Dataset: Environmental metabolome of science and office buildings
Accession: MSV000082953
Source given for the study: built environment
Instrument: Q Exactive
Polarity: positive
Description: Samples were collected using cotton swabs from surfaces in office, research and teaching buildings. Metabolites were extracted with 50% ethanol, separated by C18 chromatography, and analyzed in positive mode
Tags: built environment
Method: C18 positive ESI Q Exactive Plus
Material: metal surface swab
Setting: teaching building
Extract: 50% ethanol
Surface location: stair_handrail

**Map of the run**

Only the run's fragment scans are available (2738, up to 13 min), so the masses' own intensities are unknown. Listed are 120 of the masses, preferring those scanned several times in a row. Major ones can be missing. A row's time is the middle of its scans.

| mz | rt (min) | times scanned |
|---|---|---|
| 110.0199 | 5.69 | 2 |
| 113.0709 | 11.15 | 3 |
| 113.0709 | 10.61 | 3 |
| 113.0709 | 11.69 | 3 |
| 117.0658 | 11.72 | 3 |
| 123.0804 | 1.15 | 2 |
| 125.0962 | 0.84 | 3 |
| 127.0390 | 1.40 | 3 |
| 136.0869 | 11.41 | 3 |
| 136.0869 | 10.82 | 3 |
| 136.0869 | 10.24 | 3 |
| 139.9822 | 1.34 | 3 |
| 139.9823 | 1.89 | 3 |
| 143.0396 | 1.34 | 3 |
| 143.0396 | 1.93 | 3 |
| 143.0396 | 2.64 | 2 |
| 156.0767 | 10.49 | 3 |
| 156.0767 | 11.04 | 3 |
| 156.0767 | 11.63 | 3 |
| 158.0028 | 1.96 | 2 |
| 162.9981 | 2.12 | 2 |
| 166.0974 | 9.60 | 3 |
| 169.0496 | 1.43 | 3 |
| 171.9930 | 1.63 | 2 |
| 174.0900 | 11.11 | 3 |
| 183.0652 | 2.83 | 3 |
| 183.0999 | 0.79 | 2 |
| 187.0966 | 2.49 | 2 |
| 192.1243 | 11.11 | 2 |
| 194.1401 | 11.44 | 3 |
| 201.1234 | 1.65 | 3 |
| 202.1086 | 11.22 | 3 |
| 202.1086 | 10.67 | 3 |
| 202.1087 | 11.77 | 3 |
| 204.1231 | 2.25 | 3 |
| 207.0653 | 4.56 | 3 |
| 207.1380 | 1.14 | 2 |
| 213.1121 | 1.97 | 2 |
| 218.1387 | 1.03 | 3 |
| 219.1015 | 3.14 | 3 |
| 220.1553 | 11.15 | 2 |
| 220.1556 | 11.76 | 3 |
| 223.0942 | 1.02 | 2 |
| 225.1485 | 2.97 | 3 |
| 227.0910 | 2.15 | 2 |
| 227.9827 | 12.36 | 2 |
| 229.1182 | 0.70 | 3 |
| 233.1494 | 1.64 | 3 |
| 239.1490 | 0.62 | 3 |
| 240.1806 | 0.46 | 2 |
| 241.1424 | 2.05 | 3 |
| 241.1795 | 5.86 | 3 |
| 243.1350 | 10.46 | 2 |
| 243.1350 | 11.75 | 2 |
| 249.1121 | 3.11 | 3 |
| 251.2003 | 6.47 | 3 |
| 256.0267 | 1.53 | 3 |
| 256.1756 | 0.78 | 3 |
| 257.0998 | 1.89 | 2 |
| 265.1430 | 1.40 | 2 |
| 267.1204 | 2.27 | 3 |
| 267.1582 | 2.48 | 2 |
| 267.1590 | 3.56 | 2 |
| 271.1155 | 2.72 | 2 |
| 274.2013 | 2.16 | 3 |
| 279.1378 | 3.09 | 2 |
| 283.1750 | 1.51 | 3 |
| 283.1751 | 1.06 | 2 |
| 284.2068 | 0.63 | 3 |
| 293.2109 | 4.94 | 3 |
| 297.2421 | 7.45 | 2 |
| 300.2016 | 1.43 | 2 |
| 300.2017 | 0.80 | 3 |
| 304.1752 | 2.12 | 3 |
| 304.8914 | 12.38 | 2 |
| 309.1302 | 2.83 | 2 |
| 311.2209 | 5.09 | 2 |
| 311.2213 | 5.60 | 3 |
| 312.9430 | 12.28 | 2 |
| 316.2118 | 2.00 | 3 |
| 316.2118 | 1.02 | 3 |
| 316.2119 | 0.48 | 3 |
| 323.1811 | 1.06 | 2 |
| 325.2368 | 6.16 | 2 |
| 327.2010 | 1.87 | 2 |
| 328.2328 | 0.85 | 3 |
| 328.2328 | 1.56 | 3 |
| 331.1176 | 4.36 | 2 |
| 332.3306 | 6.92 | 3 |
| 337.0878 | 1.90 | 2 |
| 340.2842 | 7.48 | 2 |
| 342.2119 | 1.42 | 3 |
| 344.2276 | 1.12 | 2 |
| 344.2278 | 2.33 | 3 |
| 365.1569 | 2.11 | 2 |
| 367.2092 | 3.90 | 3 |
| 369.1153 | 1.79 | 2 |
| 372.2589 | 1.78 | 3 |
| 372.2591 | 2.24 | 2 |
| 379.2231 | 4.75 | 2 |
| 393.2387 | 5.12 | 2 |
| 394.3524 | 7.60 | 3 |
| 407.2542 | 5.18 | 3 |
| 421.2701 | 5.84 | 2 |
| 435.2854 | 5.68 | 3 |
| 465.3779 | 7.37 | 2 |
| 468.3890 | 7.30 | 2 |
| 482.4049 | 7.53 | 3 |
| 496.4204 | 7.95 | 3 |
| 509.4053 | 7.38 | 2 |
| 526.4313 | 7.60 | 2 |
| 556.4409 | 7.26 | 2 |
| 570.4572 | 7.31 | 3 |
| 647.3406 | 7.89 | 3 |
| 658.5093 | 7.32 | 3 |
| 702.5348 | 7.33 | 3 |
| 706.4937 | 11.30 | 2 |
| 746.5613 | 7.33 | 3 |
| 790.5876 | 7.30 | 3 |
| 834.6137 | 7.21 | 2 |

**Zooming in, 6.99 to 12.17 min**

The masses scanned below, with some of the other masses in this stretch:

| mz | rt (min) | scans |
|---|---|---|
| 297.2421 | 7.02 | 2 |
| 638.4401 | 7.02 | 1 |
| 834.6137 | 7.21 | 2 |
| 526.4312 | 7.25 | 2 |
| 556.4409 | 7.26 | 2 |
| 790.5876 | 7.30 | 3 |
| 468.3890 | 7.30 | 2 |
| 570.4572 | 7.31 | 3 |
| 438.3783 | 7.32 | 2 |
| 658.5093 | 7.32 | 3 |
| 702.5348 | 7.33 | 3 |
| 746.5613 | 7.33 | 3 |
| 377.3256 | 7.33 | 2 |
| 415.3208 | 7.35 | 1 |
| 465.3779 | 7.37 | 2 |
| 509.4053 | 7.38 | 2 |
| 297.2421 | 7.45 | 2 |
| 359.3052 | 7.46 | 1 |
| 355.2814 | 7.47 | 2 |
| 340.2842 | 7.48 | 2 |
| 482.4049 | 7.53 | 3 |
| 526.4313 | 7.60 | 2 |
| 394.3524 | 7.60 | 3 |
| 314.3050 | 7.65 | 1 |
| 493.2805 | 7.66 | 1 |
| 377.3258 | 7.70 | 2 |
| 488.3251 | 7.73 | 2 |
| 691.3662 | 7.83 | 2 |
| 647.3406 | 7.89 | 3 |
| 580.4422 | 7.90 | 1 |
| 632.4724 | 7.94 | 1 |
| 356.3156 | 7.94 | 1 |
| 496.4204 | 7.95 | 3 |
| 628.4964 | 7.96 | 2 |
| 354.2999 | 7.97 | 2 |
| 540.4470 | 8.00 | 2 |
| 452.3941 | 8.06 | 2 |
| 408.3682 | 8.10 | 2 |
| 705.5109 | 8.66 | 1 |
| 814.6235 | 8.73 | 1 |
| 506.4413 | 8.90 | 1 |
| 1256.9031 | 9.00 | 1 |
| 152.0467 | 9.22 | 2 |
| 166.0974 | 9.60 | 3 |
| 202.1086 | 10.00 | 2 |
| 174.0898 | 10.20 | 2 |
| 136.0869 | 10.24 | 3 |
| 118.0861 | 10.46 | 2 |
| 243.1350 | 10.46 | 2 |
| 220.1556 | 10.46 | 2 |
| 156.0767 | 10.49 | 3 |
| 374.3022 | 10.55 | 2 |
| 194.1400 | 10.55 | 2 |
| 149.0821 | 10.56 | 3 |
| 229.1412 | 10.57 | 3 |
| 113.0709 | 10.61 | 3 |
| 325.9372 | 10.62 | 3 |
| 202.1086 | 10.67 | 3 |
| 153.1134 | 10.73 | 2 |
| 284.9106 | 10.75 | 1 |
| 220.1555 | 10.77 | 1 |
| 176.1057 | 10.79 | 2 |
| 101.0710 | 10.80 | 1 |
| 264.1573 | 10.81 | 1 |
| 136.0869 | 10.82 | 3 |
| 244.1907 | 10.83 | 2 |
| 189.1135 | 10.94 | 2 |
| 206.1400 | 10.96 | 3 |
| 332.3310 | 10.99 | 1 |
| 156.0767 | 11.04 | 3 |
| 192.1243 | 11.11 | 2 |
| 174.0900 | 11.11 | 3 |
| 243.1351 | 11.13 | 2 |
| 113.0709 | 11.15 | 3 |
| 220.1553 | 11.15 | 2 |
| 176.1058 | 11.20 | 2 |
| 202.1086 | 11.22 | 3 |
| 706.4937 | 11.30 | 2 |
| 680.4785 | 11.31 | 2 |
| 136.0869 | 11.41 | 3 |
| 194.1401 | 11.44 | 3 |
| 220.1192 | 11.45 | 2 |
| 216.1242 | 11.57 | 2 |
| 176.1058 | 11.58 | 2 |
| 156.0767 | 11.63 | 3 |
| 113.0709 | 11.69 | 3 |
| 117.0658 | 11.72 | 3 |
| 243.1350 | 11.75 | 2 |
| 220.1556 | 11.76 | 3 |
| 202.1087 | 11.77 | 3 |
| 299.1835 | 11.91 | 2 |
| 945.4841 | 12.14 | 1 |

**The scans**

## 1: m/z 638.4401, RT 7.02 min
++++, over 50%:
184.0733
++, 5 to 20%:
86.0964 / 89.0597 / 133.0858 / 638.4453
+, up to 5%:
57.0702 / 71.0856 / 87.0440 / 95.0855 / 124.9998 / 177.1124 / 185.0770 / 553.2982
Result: A weak lead: PC O-24:1;O2, C32H64NO9P, [M+H]+.
Assigned peaks: 638.4453 precursor; 184.0733 C5H15NO4P+; 86.0964 C5H12N+

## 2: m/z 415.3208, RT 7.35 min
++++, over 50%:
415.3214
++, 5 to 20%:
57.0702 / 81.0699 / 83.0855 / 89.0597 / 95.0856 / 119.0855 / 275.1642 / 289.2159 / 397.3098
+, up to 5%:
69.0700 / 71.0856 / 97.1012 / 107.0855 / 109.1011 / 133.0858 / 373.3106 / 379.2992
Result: Ion formula C27H43O3+; adduct and structure open.
Assigned peaks: 415.3214 precursor; 397.3098 C27H41O2+ loss of H2O; 379.2992 C27H39O+ loss of 2 H2O; 373.3106 C25H41O2+ loss of C2H2O; 289.2159 C19H29O2+; 275.1642 C17H23O3+; 119.0855 C9H11+; 109.1011 C8H13+; 107.0855 C8H11+; 97.1012 C7H13+; 95.0856 C7H11+; 83.0855 C6H11+; 81.0699 C6H9+; 71.0856 C5H11+; 69.0700 C5H9+; 57.0702 C4H9+

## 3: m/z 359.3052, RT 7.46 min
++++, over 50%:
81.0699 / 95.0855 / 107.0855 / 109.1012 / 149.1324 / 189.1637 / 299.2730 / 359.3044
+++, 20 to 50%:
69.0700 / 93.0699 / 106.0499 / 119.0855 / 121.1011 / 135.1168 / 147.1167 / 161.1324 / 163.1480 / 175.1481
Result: Formula C23H38N2O ([M+H]+), rings plus double bonds: 6. No structure assigned.
Assigned peaks: 359.3044 precursor; 299.2730 C22H35+ loss of CH4N2O; 189.1637 C14H21+; 175.1481 C13H19+; 163.1480 C12H19+; 161.1324 C12H17+; 149.1324 C11H17+; 147.1167 C11H15+; 135.1168 C10H15+; 121.1011 C9H13+; 119.0855 C9H11+; 109.1012 C8H13+; 107.0855 C8H11+; 95.0855 C7H11+; 93.0699 C7H9+; 81.0699 C6H9+; 69.0700 C5H9+

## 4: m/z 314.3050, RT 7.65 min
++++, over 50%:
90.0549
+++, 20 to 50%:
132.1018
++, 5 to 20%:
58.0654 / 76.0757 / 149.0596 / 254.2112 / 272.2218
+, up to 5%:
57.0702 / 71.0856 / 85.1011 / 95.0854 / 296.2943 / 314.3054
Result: C19H40NO2+; most likely C19H39NO2 as [M+H]+. No structure assigned. Class: Fatty Acyls.
Assigned peaks: 314.3054 precursor; 132.1018 C6H14NO2+; 90.0549 C3H8NO2+; 76.0757 C3H10NO+; 58.0654 C3H8N+

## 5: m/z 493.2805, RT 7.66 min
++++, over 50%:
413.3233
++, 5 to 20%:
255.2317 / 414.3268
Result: C22H46NaO8S+; most likely C22H46O8S as [M+Na]+. No structure assigned.
Assigned peaks: 413.3233 C22H46NaO5+ loss of SO3; 255.2317 C16H31O2+

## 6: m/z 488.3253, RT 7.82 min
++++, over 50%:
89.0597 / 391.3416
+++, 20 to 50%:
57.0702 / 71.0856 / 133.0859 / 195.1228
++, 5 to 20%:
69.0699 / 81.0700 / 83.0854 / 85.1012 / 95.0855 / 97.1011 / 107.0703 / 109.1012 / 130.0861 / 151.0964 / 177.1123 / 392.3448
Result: Elutes with scan 5, and the two masses fit one molecule, C22H46O8S, as [M+Na]+ there and [M+NH4]+ here. [M+NH4]+ of C22H46O8S; probably CCCCCCCCCCCCCCOCCOCCOCCOCCOS(=O)(=O)O or a near isomer. Class: Organic sulfuric acids and derivatives.
Assigned peaks: 391.3416 C22H47O5+ loss of H3NO3S; 195.1228 C8H19O5+; 177.1123 C8H17O4+; 151.0964 C6H15O4+; 133.0859 C6H13O3+; 109.1012 C8H13+; 107.0703 C4H11O3+; 97.1011 C7H13+; 95.0855 C7H11+; 89.0597 C4H9O2+; 85.1012 C6H13+; 83.0854 C6H11+; 81.0700 C6H9+; 71.0856 C5H11+; 69.0699 C5H9+; 57.0702 C4H9+

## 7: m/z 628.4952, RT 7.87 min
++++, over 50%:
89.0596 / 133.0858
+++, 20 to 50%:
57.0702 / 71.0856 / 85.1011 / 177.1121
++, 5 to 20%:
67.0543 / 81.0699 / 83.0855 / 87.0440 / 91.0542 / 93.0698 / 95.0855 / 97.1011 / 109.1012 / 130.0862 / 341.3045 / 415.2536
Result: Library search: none. No confident formula. By mass alone: 133.0858 C6H13O3+, 130.0862 C6H12NO2+, 109.1012 C8H13+, 97.1011 C7H13+, 95.0855 C7H11+, 93.0698 C7H9+, 91.0542 C7H7+, 89.0596 C4H9O2+, 87.0440 C4H7O2+, 85.1011 C6H13+, 83.0855 C6H11+, 81.0699 C6H9+, 71.0856 C5H11+, 67.0543 C5H7+, 57.0702 C4H9+. Commonly read as 133.0858 (polyethylene glycol unit), 89.0596 (polyethylene glycol unit), though other structures fit.

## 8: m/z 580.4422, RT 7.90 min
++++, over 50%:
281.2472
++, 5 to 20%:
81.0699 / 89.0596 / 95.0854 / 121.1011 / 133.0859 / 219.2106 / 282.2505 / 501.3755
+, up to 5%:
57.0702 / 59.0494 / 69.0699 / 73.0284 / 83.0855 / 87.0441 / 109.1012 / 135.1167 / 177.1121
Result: C30H62NO9+; most likely C30H58O9 as [M+NH4]+. No structure assigned.
Structure candidates for C30H58O9 [M+NH4]+, most likely first: CCCCCCC=CCCCCCCCC(=O)OCCOCCOCCOCCOCCOCCOCCO (in silico) (20%); other (80%)
Assigned peaks: 281.2472 C18H33O2+; 219.2106 C16H27+; 135.1167 C10H15+; 133.0859 C6H13O3+; 121.1011 C9H13+; 109.1012 C8H13+; 95.0854 C7H11+; 89.0596 C4H9O2+; 81.0699 C6H9+

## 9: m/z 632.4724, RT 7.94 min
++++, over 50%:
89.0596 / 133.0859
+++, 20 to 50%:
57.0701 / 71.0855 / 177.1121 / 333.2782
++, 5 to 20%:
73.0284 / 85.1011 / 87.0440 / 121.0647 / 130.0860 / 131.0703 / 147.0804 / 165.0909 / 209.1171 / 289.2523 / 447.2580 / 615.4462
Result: Ion formula C34H66NO9+; adduct and structure open.
Assigned peaks: 615.4462 C34H63O9+ loss of NH3; 447.2580 C22H39O9+; 333.2782 C22H37O2+; 289.2523 C20H33O+; 209.1171 C12H17O3+; 165.0909 C10H13O2+; 147.0804 C10H11O+; 131.0703 C6H11O3+; 121.0647 C8H9O+; 87.0440 C4H7O2+; 85.1011 C6H13+; 73.0284 C3H5O2+; 71.0855 C5H11+; 57.0701 C4H9+

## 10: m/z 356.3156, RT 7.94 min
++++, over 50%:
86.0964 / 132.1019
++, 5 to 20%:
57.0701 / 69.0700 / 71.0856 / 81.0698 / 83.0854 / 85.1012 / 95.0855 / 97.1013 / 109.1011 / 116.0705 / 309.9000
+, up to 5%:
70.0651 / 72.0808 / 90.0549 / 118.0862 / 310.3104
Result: C21H41NO3, [M+H]+, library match (level 2). SMILES CCCCCCCCCCCCCCC(=O)NC(CC(C)C)C(=O)O The spectrum does not place double bonds or branches.
Assigned peaks: 310.3104 C20H40NO+ loss of CH2O2; 132.1019 C6H14NO2+; 118.0862 C5H12NO2+; 109.1011 C8H13+; 97.1013 C7H13+; 95.0855 C7H11+; 86.0964 C5H12N+; 85.1012 C6H13+; 83.0854 C6H11+; 81.0698 C6H9+; 72.0808 C4H10N+; 71.0856 C5H11+; 69.0700 C5H9+; 57.0701 C4H9+

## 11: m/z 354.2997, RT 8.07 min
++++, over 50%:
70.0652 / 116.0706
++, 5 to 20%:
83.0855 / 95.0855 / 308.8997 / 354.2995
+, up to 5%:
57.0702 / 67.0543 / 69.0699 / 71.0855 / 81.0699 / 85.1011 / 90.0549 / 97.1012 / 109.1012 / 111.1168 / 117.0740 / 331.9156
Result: Ion formula C21H40NO3+; adduct and structure open. Class: Carboxylic acids and derivatives.
Assigned peaks: 354.2995 precursor; 116.0706 C5H10NO2+; 97.1012 C7H13+; 95.0855 C7H11+; 83.0855 C6H11+; 81.0699 C6H9+; 71.0855 C5H11+; 70.0652 C4H8N+; 69.0699 C5H9+; 57.0702 C4H9+

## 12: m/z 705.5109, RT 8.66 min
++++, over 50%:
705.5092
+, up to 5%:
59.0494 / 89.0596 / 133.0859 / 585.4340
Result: C36H74NaO11+; most likely C36H74O11 as [M+Na]+. No structure assigned. Class: Organooxygen compounds. Another ion of the same compound would help confirm this.
Assigned peaks: 705.5092 precursor; 133.0859 C6H13O3+; 89.0596 C4H9O2+; 59.0494 C3H7O+

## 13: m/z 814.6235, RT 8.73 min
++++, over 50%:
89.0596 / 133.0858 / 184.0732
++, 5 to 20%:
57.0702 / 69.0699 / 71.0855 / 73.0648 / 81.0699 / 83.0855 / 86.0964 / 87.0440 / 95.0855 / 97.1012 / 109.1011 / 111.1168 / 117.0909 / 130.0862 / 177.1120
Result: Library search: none. No confident formula. By mass alone: 133.0858 C6H13O3+, 130.0862 C6H12NO2+, 117.0909 C6H13O2+, 111.1168 C8H15+, 109.1011 C8H13+, 97.1012 C7H13+, 95.0855 C7H11+, 89.0596 C4H9O2+, 87.0440 C4H7O2+, 86.0964 C5H12N+, 83.0855 C6H11+, 81.0699 C6H9+, 73.0648 C4H9O+, 71.0855 C5H11+, 69.0699 C5H9+, 57.0702 C4H9+. Commonly read as 133.0858 (polyethylene glycol unit), 89.0596 (polyethylene glycol unit), though other structures fit.

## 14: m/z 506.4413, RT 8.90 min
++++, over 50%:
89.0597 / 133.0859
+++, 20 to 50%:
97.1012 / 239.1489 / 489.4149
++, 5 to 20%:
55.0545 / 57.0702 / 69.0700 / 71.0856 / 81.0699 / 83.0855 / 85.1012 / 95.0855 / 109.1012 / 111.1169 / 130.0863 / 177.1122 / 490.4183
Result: Ion formula C28H60NO6+; adduct and structure open. Class: Organooxygen compounds.
Assigned peaks: 489.4149 C28H57O6+ loss of NH3; 239.1489 C10H23O6+; 111.1169 C8H15+; 109.1012 C8H13+; 97.1012 C7H13+; 95.0855 C7H11+; 85.1012 C6H13+; 83.0855 C6H11+; 81.0699 C6H9+; 71.0856 C5H11+; 69.0700 C5H9+; 57.0702 C4H9+; 55.0545 C4H7+

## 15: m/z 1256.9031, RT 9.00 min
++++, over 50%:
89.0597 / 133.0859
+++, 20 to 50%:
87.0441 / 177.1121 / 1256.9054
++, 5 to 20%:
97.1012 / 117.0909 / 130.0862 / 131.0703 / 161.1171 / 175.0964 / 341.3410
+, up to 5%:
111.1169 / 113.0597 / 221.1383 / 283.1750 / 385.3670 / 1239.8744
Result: C62H130NO23+; most likely C62H126O23 as [M+NH4]+. No structure assigned.
Structure candidates for C62H126O23 [M+NH4]+, most likely first: CCCCCCCCCCCCCCCCCCOCCOCCOCCOCCOCCOCCOCCOCCOCCOCCOCCOCCOCCOCCOCCOCCOCCOCCOCCOCCOCCOCCO (41%); other (59%)
Assigned peaks: 1256.9054 precursor; 385.3670 C24H49O3+; 341.3410 C22H45O2+; 221.1383 C10H21O5+; 177.1121 C8H17O4+; 175.0964 C8H15O4+; 161.1171 C8H17O3+; 133.0859 C6H13O3+; 131.0703 C6H11O3+; 117.0909 C6H13O2+; 111.1169 C8H15+; 97.1012 C7H13+; 89.0597 C4H9O2+; 87.0441 C4H7O2+

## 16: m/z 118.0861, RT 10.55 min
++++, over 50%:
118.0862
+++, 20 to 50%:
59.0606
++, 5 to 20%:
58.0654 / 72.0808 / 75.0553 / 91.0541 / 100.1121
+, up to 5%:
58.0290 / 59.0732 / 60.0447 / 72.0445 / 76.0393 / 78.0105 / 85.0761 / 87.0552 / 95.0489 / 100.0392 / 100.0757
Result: Ion formula C5H12NO2+; adduct and structure open.

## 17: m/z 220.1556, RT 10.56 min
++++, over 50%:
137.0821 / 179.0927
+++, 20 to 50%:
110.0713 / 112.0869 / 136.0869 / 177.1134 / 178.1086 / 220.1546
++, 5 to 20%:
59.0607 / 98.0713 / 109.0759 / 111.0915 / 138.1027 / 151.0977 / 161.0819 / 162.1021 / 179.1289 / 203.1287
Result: Ion formula probably C11H18N5+.
Assigned peaks: 220.1546 precursor; 203.1287 C11H15N4+ loss of NH3; 179.1289 C9H15N4+ loss of C2H3N; 178.1086 C8H12N5+ loss of C3H6; 162.1021 C9H12N3+ loss of C2H6N2; 161.0819 C8H9N4+ loss of C3H9N; 151.0977 C7H11N4+ loss of C4H7N; 138.1027 C7H12N3+ loss of C4H6N2; 137.0821 C6H9N4+ loss of C5H9N; 136.0869 C7H10N3+ loss of C4H8N2; 112.0869 C5H10N3+; 111.0915 C6H11N2+; 110.0713 C5H8N3+; 109.0759 C6H9N2+; 98.0713 C4H8N3+; 59.0607 C2H7N2+

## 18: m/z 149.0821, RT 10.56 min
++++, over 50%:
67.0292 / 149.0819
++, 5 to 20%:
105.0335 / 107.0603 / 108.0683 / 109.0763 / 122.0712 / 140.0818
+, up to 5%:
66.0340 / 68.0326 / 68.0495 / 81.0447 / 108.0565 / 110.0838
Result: C7H9N4+; most likely C7H8N4 as [M+H]+. No structure assigned.
Structure candidates for C7H8N4 [M+H]+, most likely first: (4,6-Dimethylpyrimidin-2-yl)cyanamide, Cc1cc(C)nc(NC#N)n1 (18%); (2,6-dimethylpyrimidin-4-yl)cyanamide, Cc1cc(NC#N)nc(C)n1 (10%); 5,7-dimethyl-[1,2,4]triazolo[1,5-a]pyrimidine, Cc1cc(C)n2ncnc2n1 (6%); other (66%)
Assigned peaks: 149.0819 precursor; 122.0712 C6H8N3+ loss of HCN; 109.0763 C6H9N2+ loss of CN2; 108.0683 C6H8N2+•; 108.0565 C5H6N3+ loss of C2H3N; 107.0603 C6H7N2+ loss of CH2N2; 68.0495 C4H6N+ loss of C3H3N3; 67.0292 C3H3N2+ loss of C4H6N2

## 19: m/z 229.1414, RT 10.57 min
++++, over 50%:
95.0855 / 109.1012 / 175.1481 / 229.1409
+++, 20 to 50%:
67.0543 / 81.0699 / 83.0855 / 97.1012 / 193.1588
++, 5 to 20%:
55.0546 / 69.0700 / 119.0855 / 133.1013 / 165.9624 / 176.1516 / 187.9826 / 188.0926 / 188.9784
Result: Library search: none. No confident formula.

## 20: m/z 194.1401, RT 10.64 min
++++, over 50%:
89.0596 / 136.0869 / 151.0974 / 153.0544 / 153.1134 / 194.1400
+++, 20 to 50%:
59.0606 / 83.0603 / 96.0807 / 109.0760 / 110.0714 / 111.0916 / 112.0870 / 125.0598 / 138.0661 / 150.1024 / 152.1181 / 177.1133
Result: Ion formula probably C9H16N5+.
Assigned peaks: 194.1400 precursor; 153.1134 C7H13N4+ loss of C2H3N; 152.1181 C8H14N3+ loss of CH2N2; 151.0974 C7H11N4+ loss of C2H5N; 150.1024 C8H12N3+ loss of CH4N2; 136.0869 C7H10N3+ loss of C2H6N2; 112.0870 C5H10N3+ loss of C4H6N2; 111.0916 C6H11N2+ loss of C3H5N3; 110.0714 C5H8N3+ loss of C4H8N2; 109.0760 C6H9N2+ loss of C3H7N3; 96.0807 C6H10N+ loss of C3H6N4; 83.0603 C4H7N2+; 59.0606 C2H7N2+

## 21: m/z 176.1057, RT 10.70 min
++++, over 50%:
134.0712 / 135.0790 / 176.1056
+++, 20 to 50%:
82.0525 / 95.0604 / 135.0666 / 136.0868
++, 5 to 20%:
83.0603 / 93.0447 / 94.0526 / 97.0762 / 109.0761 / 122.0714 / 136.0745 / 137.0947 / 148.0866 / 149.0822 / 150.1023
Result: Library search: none. No confident formula. By mass alone: 149.0822 C7H9N4+, 148.0866 C8H10N3+, 136.0868 C7H10N3+, 135.0666 C6H7N4+, 134.0712 C7H8N3+, 122.0714 C6H8N3+, 109.0761 C6H9N2+.

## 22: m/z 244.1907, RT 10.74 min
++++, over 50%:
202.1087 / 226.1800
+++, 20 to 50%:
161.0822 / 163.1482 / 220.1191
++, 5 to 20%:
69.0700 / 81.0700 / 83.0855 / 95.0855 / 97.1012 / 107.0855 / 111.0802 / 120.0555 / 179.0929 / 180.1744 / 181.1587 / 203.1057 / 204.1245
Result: C13H26NO3+; most likely C13H25NO3 as [M+H]+. No structure assigned.
Structure candidates for C13H25NO3 [M+H]+, most likely first: 13-amino-13-oxotridecanoic acid, NC(=O)CCCCCCCCCCCC(=O)O (in silico) (13%); 12-formamidododecanoic acid, O=CNCCCCCCCCCCCC(=O)O (3%); other (84%)
Assigned peaks: 226.1800 C13H24NO2+ loss of H2O; 181.1587 C12H21O+ loss of CH5NO2; 180.1744 C12H22N+ loss of CH2O2 + H2O; 163.1482 C12H19+; 111.0802 C7H11O+; 107.0855 C8H11+; 97.1012 C7H13+; 95.0855 C7H11+; 83.0855 C6H11+; 81.0700 C6H9+; 69.0700 C5H9+

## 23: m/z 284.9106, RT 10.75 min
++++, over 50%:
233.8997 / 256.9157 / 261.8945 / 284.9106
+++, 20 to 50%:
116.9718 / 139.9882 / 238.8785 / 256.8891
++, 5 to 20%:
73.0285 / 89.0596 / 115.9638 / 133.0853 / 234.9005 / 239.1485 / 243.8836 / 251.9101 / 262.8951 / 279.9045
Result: Likely inorganic or metal-containing ion.

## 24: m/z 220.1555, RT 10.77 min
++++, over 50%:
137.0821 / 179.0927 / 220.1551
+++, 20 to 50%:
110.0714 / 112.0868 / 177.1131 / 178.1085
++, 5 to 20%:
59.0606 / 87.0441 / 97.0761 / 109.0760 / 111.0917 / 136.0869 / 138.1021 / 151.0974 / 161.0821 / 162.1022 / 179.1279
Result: Ion formula probably C11H18N5+.
Assigned peaks: 220.1551 precursor; 178.1085 C8H12N5+ loss of C3H6; 162.1022 C9H12N3+ loss of C2H6N2; 161.0821 C8H9N4+ loss of C3H9N; 151.0974 C7H11N4+ loss of C4H7N; 138.1021 C7H12N3+ loss of C4H6N2; 137.0821 C6H9N4+ loss of C5H9N; 136.0869 C7H10N3+ loss of C4H8N2; 112.0868 C5H10N3+; 111.0917 C6H11N2+; 110.0714 C5H8N3+; 109.0760 C6H9N2+; 97.0761 C5H9N2+; 59.0606 C2H7N2+

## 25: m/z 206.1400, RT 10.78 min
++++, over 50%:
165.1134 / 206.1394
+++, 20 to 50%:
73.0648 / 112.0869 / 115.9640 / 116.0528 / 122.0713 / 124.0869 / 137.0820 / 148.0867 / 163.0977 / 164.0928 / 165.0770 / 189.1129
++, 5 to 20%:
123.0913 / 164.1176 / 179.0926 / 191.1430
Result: Ion formula probably C10H16N5+. A better scan would help confirm this.
Assigned peaks: 206.1394 precursor; 189.1129 C10H13N4+ loss of NH3; 165.1134 C8H13N4+ loss of C2H3N; 164.1176 C9H14N3+ loss of CH2N2; 164.0928 C7H10N5+ loss of C3H6; 163.0977 C8H11N4+ loss of C2H5N; 148.0867 C8H10N3+ loss of C2H6N2; 137.0820 C6H9N4+ loss of C4H7N; 124.0869 C6H10N3+ loss of C4H6N2; 123.0913 C7H11N2+ loss of C3H5N3; 122.0713 C6H8N3+ loss of C4H8N2; 112.0869 C5H10N3+ loss of C5H6N2

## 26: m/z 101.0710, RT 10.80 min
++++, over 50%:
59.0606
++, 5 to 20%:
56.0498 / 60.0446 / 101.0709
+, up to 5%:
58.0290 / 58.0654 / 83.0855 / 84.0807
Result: C4H9N2O+; most likely C4H8N2O as [M+H]+. No structure assigned.
Assigned peaks: 101.0709 precursor; 60.0446 C2H6NO+ loss of C2H3N; 59.0606 C2H7N2+ loss of C2H2O; 58.0654 C3H8N+ loss of HNCO; 56.0498 C3H6N+ loss of CH3NO

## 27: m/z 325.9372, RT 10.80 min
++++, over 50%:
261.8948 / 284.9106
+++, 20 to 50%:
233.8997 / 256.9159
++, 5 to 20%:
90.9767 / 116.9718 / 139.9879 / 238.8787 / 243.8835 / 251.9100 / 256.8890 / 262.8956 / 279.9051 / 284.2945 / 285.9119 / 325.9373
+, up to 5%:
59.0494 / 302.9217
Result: Likely inorganic or metal-containing ion.

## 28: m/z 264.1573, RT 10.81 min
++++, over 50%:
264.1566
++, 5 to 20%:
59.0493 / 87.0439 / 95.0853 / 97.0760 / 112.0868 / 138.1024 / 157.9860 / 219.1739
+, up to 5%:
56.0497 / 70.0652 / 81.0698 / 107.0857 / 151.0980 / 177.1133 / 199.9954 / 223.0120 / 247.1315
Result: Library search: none. No confident formula. Neutral losses: NH3 to 247.1315. By mass alone: 151.0980 C7H11N4+, 112.0868 C5H10N3+, 107.0857 C8H11+, 97.0760 C5H9N2+, 95.0853 C7H11+, 87.0439 C4H7O2+, 81.0698 C6H9+, 70.0652 C4H8N+, 59.0493 C3H7O+, 56.0497 C3H6N+. Commonly read as 70.0652 (proline immonium), though other structures fit.

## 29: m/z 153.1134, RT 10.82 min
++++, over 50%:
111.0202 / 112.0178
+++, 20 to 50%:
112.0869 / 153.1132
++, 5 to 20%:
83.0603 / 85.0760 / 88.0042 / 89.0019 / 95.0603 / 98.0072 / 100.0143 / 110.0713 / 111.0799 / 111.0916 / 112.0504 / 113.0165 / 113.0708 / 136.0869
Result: Ion formula C7H13N4+; adduct and structure open. Much of the strong signal is not assigned to this ion.

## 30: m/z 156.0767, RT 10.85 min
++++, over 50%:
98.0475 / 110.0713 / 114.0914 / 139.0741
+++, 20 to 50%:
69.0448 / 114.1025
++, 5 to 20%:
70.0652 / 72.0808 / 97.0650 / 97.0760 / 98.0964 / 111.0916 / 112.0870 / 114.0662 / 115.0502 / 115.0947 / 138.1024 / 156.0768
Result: Tentatively histidine, NC(Cc1c[nH]cn1)C(=O)O (C6H9N3O2, [M+H]+).
Structure candidates for C6H9N3O2 [M+H]+, most likely first: histidine, NC(Cc1c[nH]cn1)C(=O)O (57%); other (43%)
Assigned peaks: 156.0768 precursor; 139.0741 C6H9N3O+•; 115.0502 C4H7N2O2+ loss of C2H3N; 114.0662 C4H8N3O+ loss of C2H2O; 112.0870 C5H10N3+ loss of CO2; 110.0713 C5H8N3+ loss of CH2O2; 97.0760 C5H9N2+ loss of CHNO2; 72.0808 C4H10N+ loss of C2N2O2; 70.0652 C4H8N+ loss of C2H2N2O2; 69.0448 C3H5N2+ loss of C3H5NO2

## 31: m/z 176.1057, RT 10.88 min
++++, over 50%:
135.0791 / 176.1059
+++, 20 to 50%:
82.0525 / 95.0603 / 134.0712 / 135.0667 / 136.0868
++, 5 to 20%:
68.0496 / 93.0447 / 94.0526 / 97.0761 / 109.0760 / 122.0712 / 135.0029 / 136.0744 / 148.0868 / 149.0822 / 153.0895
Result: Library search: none. No confident formula. By mass alone: 149.0822 C7H9N4+, 148.0868 C8H10N3+, 136.0868 C7H10N3+, 135.0667 C6H7N4+, 134.0712 C7H8N3+, 122.0712 C6H8N3+, 109.0760 C6H9N2+, 68.0496 C4H6N+.

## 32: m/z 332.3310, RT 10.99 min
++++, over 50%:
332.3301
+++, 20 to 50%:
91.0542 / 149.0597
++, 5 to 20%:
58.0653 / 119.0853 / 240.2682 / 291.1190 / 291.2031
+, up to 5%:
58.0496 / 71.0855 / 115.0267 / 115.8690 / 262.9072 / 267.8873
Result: [M]+ of C23H42N; probably Benzyl-dimethyl-tetradecylammonium, CCCCCCCCCCCCCC[N+](C)(C)Cc1ccccc1 or a near isomer. Class: Benzene and substituted derivatives.
Assigned peaks: 332.3301 precursor; 240.2682 C16H34N+ loss of C7H8; 119.0853 C9H11+; 91.0542 C7H7+; 71.0855 C5H11+; 58.0653 C3H8N+

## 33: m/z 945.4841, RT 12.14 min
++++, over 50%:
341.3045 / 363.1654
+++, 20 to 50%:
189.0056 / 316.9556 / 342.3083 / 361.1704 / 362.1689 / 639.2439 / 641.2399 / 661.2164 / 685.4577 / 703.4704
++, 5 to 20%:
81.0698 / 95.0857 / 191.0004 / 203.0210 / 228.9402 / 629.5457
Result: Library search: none. No confident formula. By mass alone: 95.0857 C7H11+, 81.0698 C6H9+.

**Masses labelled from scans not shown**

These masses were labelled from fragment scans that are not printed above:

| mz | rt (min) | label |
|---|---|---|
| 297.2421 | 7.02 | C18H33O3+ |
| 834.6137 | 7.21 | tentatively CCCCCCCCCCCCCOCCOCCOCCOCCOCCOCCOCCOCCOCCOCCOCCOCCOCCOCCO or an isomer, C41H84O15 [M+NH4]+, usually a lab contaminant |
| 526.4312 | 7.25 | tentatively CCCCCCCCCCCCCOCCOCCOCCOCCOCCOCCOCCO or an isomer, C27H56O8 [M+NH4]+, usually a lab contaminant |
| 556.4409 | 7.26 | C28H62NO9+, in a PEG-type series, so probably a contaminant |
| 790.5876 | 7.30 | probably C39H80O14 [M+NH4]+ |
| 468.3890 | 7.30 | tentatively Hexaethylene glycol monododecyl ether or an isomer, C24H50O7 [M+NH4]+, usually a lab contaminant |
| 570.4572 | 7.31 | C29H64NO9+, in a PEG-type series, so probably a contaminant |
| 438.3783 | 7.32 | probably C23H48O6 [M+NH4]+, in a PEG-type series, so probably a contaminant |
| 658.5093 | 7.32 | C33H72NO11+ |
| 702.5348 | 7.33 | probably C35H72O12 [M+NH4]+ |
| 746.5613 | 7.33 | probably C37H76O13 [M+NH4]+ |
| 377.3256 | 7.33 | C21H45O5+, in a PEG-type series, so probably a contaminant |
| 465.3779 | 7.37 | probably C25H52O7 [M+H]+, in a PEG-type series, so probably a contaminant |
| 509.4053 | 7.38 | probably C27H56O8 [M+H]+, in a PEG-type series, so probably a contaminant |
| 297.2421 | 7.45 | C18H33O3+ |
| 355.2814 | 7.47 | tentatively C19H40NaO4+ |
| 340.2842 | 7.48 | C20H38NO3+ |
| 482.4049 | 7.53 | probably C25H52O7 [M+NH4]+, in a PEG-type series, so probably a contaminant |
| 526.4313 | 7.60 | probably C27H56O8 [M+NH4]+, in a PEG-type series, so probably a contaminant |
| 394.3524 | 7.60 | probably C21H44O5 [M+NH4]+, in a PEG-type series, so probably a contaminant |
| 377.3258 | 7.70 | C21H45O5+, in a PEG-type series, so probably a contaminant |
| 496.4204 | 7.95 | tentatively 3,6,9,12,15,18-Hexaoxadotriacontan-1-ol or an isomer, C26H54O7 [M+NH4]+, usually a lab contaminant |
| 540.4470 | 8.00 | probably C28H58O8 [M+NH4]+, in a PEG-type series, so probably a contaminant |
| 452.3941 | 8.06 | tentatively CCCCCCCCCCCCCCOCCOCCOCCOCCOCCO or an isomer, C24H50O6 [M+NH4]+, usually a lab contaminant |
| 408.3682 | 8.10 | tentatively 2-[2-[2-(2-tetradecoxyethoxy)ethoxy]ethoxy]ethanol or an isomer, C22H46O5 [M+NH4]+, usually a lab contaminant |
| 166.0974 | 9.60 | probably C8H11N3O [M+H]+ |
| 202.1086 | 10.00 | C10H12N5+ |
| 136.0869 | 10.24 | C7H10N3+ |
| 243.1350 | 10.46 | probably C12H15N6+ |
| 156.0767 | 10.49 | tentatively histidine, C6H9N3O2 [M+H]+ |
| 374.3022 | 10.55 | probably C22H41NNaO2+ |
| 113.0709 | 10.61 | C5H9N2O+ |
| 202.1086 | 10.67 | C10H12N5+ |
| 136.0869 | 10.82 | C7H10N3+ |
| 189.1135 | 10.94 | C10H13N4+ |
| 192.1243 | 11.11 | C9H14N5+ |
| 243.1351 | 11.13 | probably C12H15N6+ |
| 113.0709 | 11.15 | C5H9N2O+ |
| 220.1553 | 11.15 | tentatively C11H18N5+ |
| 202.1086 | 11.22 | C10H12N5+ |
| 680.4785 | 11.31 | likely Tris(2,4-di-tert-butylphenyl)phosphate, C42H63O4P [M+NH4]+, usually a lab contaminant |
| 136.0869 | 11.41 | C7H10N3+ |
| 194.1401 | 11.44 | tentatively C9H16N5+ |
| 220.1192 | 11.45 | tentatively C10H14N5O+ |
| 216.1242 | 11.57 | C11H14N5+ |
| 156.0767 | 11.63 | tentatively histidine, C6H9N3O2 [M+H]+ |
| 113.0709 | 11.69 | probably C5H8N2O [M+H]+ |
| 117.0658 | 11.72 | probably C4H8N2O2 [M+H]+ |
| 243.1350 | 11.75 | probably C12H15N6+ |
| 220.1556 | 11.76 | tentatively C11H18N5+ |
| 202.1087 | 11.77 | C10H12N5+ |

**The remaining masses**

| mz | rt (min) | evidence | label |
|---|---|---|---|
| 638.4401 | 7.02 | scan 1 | tentatively PC O-24:1;O2, C32H64NO9P [M+H]+ |
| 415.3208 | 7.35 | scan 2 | C27H43O3+ |
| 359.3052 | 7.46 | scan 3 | probably C23H38N2O [M+H]+ |
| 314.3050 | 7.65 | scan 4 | probably C19H39NO2 [M+H]+ |
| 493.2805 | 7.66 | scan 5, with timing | probably [M+Na]+ of the molecule that gives 488.3251 (likely CCCCCCCCCCCCCCOCCOCCOCCOCCOS(=O)(=O)O or an isomer), usually a lab contaminant |
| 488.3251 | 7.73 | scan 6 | likely CCCCCCCCCCCCCCOCCOCCOCCOCCOS(=O)(=O)O or an isomer, C22H46O8S [M+NH4]+, usually a lab contaminant |
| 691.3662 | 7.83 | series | likely a PEG-type polymer or detergent, one of a series with steps of C2H4O |
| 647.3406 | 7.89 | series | likely a PEG-type polymer or detergent, one of a series with steps of C2H4O |
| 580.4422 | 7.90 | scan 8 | probably C30H58O9 [M+NH4]+ |
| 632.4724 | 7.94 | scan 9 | C34H66NO9+ |
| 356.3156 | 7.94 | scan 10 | putatively CCCCCCCCCCCCCCC(=O)NC(CC(C)C)C(=O)O or an isomer, C21H41NO3 [M+H]+ |
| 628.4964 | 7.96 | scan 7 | unassigned |
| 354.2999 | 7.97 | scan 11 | C21H40NO3+ |
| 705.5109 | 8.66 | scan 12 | probably C36H74O11 [M+Na]+ |
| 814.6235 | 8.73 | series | likely a PEG-type polymer or detergent, one of a series with steps of C2H4O |
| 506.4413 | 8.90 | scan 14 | C28H60NO6+, in a PEG-type series, so probably a contaminant |
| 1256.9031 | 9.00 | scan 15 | probably C62H126O23 [M+NH4]+ |
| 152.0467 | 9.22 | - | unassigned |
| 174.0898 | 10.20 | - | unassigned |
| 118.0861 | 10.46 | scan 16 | probably C5H12NO2+ |
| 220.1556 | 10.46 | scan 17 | tentatively C11H18N5+ |
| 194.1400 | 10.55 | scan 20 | tentatively C9H16N5+ |
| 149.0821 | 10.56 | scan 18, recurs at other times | probably C7H8N4 [M+H]+ (perhaps background, or a peak's tail) |
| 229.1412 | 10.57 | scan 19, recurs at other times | unassigned (perhaps background, or a peak's tail) |
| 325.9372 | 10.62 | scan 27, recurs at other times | probably an inorganic or metal-containing ion (perhaps background, or a peak's tail) |
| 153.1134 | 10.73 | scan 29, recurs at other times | probably C7H13N4+ (the spectrum may be mixed) (perhaps background, or a peak's tail) |
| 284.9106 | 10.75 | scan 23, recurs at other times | probably an inorganic or metal-containing ion (perhaps background, or a peak's tail) |
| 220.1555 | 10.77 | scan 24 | tentatively C11H18N5+ |
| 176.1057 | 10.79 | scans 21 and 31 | unassigned |
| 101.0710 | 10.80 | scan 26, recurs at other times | probably C4H8N2O [M+H]+ (perhaps background, or a peak's tail) |
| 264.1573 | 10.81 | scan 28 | unassigned |
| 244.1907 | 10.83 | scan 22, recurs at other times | probably C13H25NO3 [M+H]+ (perhaps background, or a peak's tail) |
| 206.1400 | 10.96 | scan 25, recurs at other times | tentatively C10H16N5+ (perhaps background, or a peak's tail) |
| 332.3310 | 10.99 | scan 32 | likely Benzyl-dimethyl-tetradecylammonium or an isomer, C23H42N [M]+, usually a lab contaminant |
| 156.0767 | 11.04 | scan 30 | tentatively histidine, C6H9N3O2 [M+H]+ |
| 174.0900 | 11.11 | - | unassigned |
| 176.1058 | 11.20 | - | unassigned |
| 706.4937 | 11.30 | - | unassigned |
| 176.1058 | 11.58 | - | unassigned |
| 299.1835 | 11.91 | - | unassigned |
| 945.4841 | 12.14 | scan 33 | unassigned |

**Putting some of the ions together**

- At 7.73 min, 2 masses probably come from one molecule, likely CCCCCCCCCCCCCCOCCOCCOCCOCCOS(=O)(=O)O or an isomer (C22H46O8S), usually a lab contaminant: 488.3251 [M+NH4]+ and 493.2805 [M+Na]+.